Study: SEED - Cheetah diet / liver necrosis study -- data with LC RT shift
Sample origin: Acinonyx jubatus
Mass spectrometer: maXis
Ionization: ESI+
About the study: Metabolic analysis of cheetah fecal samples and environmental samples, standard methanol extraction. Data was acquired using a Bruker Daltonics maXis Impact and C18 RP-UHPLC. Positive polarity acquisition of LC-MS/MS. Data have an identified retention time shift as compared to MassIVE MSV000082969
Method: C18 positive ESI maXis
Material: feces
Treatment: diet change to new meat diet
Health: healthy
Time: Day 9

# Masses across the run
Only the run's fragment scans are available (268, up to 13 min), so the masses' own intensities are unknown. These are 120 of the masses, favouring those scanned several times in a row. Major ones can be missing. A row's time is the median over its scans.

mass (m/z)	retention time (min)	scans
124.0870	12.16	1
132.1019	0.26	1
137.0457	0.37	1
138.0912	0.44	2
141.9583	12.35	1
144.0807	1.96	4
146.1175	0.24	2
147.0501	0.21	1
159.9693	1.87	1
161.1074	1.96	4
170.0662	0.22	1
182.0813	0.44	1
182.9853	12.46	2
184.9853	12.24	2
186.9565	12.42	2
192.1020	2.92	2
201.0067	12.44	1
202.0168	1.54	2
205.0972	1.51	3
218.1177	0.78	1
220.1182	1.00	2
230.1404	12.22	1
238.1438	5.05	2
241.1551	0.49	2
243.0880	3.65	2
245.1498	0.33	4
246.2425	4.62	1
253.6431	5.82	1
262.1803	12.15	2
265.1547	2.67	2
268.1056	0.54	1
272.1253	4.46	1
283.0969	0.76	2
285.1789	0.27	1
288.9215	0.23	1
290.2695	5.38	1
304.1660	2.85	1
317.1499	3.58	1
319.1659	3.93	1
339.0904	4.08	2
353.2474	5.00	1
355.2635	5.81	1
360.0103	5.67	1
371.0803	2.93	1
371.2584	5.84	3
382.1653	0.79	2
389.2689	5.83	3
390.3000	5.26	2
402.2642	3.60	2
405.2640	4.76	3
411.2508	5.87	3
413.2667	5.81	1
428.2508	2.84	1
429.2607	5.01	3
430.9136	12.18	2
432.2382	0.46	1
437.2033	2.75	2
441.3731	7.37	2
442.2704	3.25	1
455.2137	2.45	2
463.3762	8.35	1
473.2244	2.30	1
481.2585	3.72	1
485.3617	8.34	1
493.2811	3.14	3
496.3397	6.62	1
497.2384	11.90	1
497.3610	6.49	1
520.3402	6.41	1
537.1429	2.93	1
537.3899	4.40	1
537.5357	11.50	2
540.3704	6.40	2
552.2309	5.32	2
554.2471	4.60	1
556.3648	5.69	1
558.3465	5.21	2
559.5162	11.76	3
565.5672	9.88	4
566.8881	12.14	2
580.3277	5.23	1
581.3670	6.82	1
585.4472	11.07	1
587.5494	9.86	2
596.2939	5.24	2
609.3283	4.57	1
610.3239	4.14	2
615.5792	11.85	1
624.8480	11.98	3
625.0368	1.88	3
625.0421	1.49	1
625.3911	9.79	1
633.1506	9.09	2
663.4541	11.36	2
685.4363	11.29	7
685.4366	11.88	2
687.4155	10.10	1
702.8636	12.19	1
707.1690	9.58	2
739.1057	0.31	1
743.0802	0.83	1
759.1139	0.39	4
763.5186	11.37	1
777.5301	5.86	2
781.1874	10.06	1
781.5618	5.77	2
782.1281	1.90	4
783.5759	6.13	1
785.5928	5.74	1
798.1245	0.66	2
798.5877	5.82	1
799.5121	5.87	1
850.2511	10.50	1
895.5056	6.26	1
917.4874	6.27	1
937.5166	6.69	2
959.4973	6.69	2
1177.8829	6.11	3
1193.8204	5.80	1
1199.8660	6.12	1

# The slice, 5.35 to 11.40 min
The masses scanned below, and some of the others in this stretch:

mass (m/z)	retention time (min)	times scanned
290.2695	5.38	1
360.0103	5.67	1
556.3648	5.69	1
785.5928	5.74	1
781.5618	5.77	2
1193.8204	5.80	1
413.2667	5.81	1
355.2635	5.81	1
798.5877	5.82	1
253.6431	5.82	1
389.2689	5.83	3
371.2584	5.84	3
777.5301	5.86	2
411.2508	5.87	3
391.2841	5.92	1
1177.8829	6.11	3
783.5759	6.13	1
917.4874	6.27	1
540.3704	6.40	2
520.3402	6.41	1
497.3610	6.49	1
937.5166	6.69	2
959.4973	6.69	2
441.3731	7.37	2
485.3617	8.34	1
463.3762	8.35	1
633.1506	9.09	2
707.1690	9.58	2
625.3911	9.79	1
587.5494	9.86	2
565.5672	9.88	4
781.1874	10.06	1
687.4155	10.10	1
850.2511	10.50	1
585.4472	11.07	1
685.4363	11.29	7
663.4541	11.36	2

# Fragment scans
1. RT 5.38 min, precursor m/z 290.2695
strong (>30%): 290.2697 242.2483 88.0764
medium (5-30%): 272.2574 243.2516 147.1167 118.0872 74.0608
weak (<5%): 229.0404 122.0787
Tentative composition C16H36NO3+.
Ranked candidates for C16H36NO3 [M]+:
  dodecyl-hydroxy-bis(2-hydroxyethyl)azanium, CCCCCCCCCCCC[N+](O)(CCO)CCO (0.43)
  something else (0.57)

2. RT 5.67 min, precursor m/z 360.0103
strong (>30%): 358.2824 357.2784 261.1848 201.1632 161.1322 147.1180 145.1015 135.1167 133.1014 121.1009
Small ions: 145.1015 C11H13+, 135.1167 C10H15+, 133.1014 C10H13+, 121.1009 C9H13+.

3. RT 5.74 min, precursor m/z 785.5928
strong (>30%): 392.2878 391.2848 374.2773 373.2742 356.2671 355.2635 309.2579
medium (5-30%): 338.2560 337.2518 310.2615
Tentative composition C48H81O8+.

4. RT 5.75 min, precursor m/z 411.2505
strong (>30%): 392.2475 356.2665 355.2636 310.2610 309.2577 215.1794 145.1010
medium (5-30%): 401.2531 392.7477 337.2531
Ion C24H36NaO4+, likely [M+Na]+ of C24H36O4; structure open.
Ranked candidates for C24H36O4 [M+Na]+:
  3,12-Diketocholanic acid, CC(CCC(=O)O)C1CCC2C3CCC4CC(=O)CCC4(C)C3CC(=O)C12C (0.38)
  3,7-Diketocholanic acid, CC(CCC(=O)O)C1CCC2C3C(=O)CC4CC(=O)CCC4(C)C3CCC12C (0.09)
  something else (0.53)

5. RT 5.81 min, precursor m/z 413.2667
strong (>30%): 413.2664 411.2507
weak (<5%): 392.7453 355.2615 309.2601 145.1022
The ion is C24H38NaO4+.

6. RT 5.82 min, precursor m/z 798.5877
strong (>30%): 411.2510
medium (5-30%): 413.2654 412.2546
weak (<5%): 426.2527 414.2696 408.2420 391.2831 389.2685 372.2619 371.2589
The ion is C48H80NO8+. Another ion of the same compound would help confirm this.

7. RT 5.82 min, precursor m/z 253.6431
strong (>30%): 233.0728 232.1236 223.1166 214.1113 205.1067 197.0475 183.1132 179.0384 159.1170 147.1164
No confident match or formula.

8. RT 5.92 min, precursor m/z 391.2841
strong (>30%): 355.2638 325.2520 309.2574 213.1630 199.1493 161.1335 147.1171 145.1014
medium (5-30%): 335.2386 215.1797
Tentatively 12-Ketolithocholic acid, CC(CCC(=O)O)C1CCC2C3CCC4CC(O)CCC4(C)C3CC(=O)C12C (C24H38O4, [M+H]+). Class: Steroids and steroid derivatives.
Ranked candidates for C24H38O4 [M+H]+:
  12-Ketolithocholic acid, CC(CCC(=O)O)C1CCC2C3CCC4CC(O)CCC4(C)C3CC(=O)C12C (0.51)
  7beta-Hydroxy-12-oxo-5beta-cholan-24-oic Acid, CC(CCC(=O)O)C1CCC2C3C(O)CC4CCCCC4(C)C3CC(=O)C12C (0.04)
  something else (0.45)

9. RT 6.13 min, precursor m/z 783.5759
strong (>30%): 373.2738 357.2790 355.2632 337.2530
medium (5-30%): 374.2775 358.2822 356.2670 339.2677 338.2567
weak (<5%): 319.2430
Tentatively CC(CCC(=O)O)C1CCC2C3C(O)CC4CC(OC(=O)CCC(C)C5CCC6C7C(O)CC8CC(O)CCC8(C)C7CC(O)C56C)CCC4(C)C3CCC12C or a related isomer (C48H78O8, [M+H]+).
Ranked candidates for C48H78O8 [M+H]+:
  CC(CCC(=O)O)C1CCC2C3C(O)CC4CC(OC(=O)CCC(C)C5CCC6C7C(O)CC8CC(O)CCC8(C)C7CC(O)C56C)CCC4(C)C3CCC12C (0.38)
  CC(CCC(=O)OC1CCC2(C)C(C1)CC(O)C1C2CC(O)C2(C)C(C(C)CCC(=O)O)CCC12)C1CCC2C3CCC4CC(O)CCC4(C)C3CC(O)C12C (0.10)
  CC(CCC(=O)OC1CCC2(C)C(C1)CC(O)C1C2CC(O)C2(C)C(C(C)CCC(=O)O)CCC12)C1CCC2C3C(O)CC4CC(O)CCC4(C)C3CCC12C (0.07)
  something else (0.45)

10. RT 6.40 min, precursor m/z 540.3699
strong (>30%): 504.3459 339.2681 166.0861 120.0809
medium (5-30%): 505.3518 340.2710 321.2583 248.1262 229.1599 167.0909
Likely Phe-DCA, CC(CCC(=O)NC(Cc1ccccc1)C(=O)O)C1CCC2C3CCC4CC(O)CCC4(C)C3CC(O)C12C (C33H49NO5, [M+H]+). Class: Steroids and steroid derivatives.
Ranked candidates for C33H49NO5 [M+H]+:
  Phe-DCA, CC(CCC(=O)NC(Cc1ccccc1)C(=O)O)C1CCC2C3CCC4CC(O)CCC4(C)C3CC(O)C12C (0.72)
  Phenylalanine conjugated chenodeoxycholic acid, CC(CCC(=O)NC(Cc1ccccc1)C(=O)O)C1CCC2C3C(O)CC4CC(O)CCC4(C)C3CCC12C (0.04)
  something else (0.24)

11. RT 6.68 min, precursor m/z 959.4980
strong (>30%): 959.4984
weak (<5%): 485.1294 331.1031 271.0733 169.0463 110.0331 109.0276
Ion C49H76NaO17+, likely [M+Na]+ of C49H76O17; structure open. Class: Prenol lipids. Another ion of the same compound would help confirm this.

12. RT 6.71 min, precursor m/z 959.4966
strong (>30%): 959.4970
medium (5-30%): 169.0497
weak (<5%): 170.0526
Ion C49H76NaO17+, likely [M+Na]+ of C49H76O17; structure open. Another ion of the same compound would help confirm this.

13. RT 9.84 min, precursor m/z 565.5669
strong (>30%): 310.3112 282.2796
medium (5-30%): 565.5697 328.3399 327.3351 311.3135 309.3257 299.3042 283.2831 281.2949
Likely N-[2-(hexadecanoylamino)ethyl]octadecanamide, CCCCCCCCCCCCCCCCCC(=O)NCCNC(=O)CCCCCCCCCCCCCCC or a close isomer (C36H72N2O2, [M+H]+). Class: Fatty Acyls.

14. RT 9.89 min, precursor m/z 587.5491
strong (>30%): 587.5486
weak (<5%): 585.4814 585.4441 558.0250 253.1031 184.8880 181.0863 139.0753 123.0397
Elutes with scan 13, and the two masses fit one molecule, C36H72N2O2, as [M+H]+ there and [M+Na]+ here. That would make the ion C36H72N2NaO2+.

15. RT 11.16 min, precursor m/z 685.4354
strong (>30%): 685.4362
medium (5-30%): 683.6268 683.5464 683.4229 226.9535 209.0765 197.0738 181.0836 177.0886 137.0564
The ion is C42H63NaO4P+. Another ion of the same compound would help confirm this.

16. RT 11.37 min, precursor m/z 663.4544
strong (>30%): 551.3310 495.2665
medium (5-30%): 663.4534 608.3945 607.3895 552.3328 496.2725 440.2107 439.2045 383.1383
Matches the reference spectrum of Tris(2,4-di-tert-butylphenyl)phosphate. Formula C42H63O4P, ion [M+H]+, structure CC(C)(C)c1ccc(OP(=O)(Oc2ccc(C(C)(C)C)cc2C(C)(C)C)Oc2ccc(C(C)(C)C)cc2C(C)(C)C)c(C(C)(C)C)c1. A positional isomer or stereoisomer could give the same spectrum. (Organic acids and derivatives > Organic phosphoric acids and derivatives)

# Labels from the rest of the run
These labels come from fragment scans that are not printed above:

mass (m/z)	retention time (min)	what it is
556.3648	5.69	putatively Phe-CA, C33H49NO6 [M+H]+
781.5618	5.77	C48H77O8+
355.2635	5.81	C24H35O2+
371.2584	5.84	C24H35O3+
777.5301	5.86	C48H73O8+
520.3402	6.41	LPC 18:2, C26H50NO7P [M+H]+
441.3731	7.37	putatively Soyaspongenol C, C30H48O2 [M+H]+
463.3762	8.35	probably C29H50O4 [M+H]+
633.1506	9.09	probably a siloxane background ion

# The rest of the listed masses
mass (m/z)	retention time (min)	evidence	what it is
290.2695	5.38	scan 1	tentatively C16H36NO3+
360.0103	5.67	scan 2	unknown
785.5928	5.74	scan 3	tentatively C48H81O8+
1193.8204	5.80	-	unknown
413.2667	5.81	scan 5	probably C24H38NaO4+
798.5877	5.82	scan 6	probably C48H80NO8+
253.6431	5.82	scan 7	unknown
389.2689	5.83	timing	probably [M+H]+ of the molecule that gives 411.2508 (C24H36O4)
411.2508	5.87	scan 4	probably C24H36O4 [M+Na]+
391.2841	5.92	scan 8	tentatively 12-Ketolithocholic acid, C24H38O4 [M+H]+
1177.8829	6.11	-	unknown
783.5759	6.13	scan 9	tentatively CC(CCC(=O)O)C1CCC2C3C(O)CC4CC(OC(=O)CCC(C)C5CCC6C7C(O)CC8CC(O)CCC8(C)C7CC(O)C56C)CCC4(C)C3CCC12C or an isomer, C48H78O8 [M+H]+
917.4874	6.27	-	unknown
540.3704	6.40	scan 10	likely Phe-DCA, C33H49NO5 [M+H]+
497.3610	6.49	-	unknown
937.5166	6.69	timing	probably [M+H]+ of the molecule that gives 959.4973 (C49H76O17)
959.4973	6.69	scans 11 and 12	probably C49H76O17 [M+Na]+
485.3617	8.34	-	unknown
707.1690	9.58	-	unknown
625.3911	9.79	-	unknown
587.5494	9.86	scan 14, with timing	probably [M+Na]+ of the molecule that gives 565.5672 (likely N-[2-(hexadecanoylamino)ethyl]octadecanamide or an isomer), usually a lab contaminant
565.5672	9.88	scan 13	likely N-[2-(hexadecanoylamino)ethyl]octadecanamide or an isomer, C36H72N2O2 [M+H]+, usually a lab contaminant
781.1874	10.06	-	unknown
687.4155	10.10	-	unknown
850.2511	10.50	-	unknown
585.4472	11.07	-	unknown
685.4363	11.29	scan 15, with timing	probably [M+Na]+ of the molecule that gives 663.4541 (putatively Tris(2,4-di-tert-butylphenyl)phosphate), usually a lab contaminant
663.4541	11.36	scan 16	putatively Tris(2,4-di-tert-butylphenyl)phosphate, C42H63O4P [M+H]+, usually a lab contaminant

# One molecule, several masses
- At 5.87 min, 2 masses probably come from one molecule, C24H36O4: 411.2508 [M+Na]+ and 389.2689 [M+H]+.
- At 6.69 min, 2 masses probably come from one molecule, C49H76O17: 959.4973 [M+Na]+ and 937.5166 [M+H]+.
- At 9.88 min, 2 masses probably come from one molecule, likely N-[2-(hexadecanoylamino)ethyl]octadecanamide or an isomer (C36H72N2O2), usually a lab contaminant: 565.5672 [M+H]+ and 587.5494 [M+Na]+.
- At 11.36 min, 2 masses probably come from one molecule, putatively Tris(2,4-di-tert-butylphenyl)phosphate (C42H63O4P), usually a lab contaminant: 663.4541 [M+H]+ and 685.4363 [M+Na]+.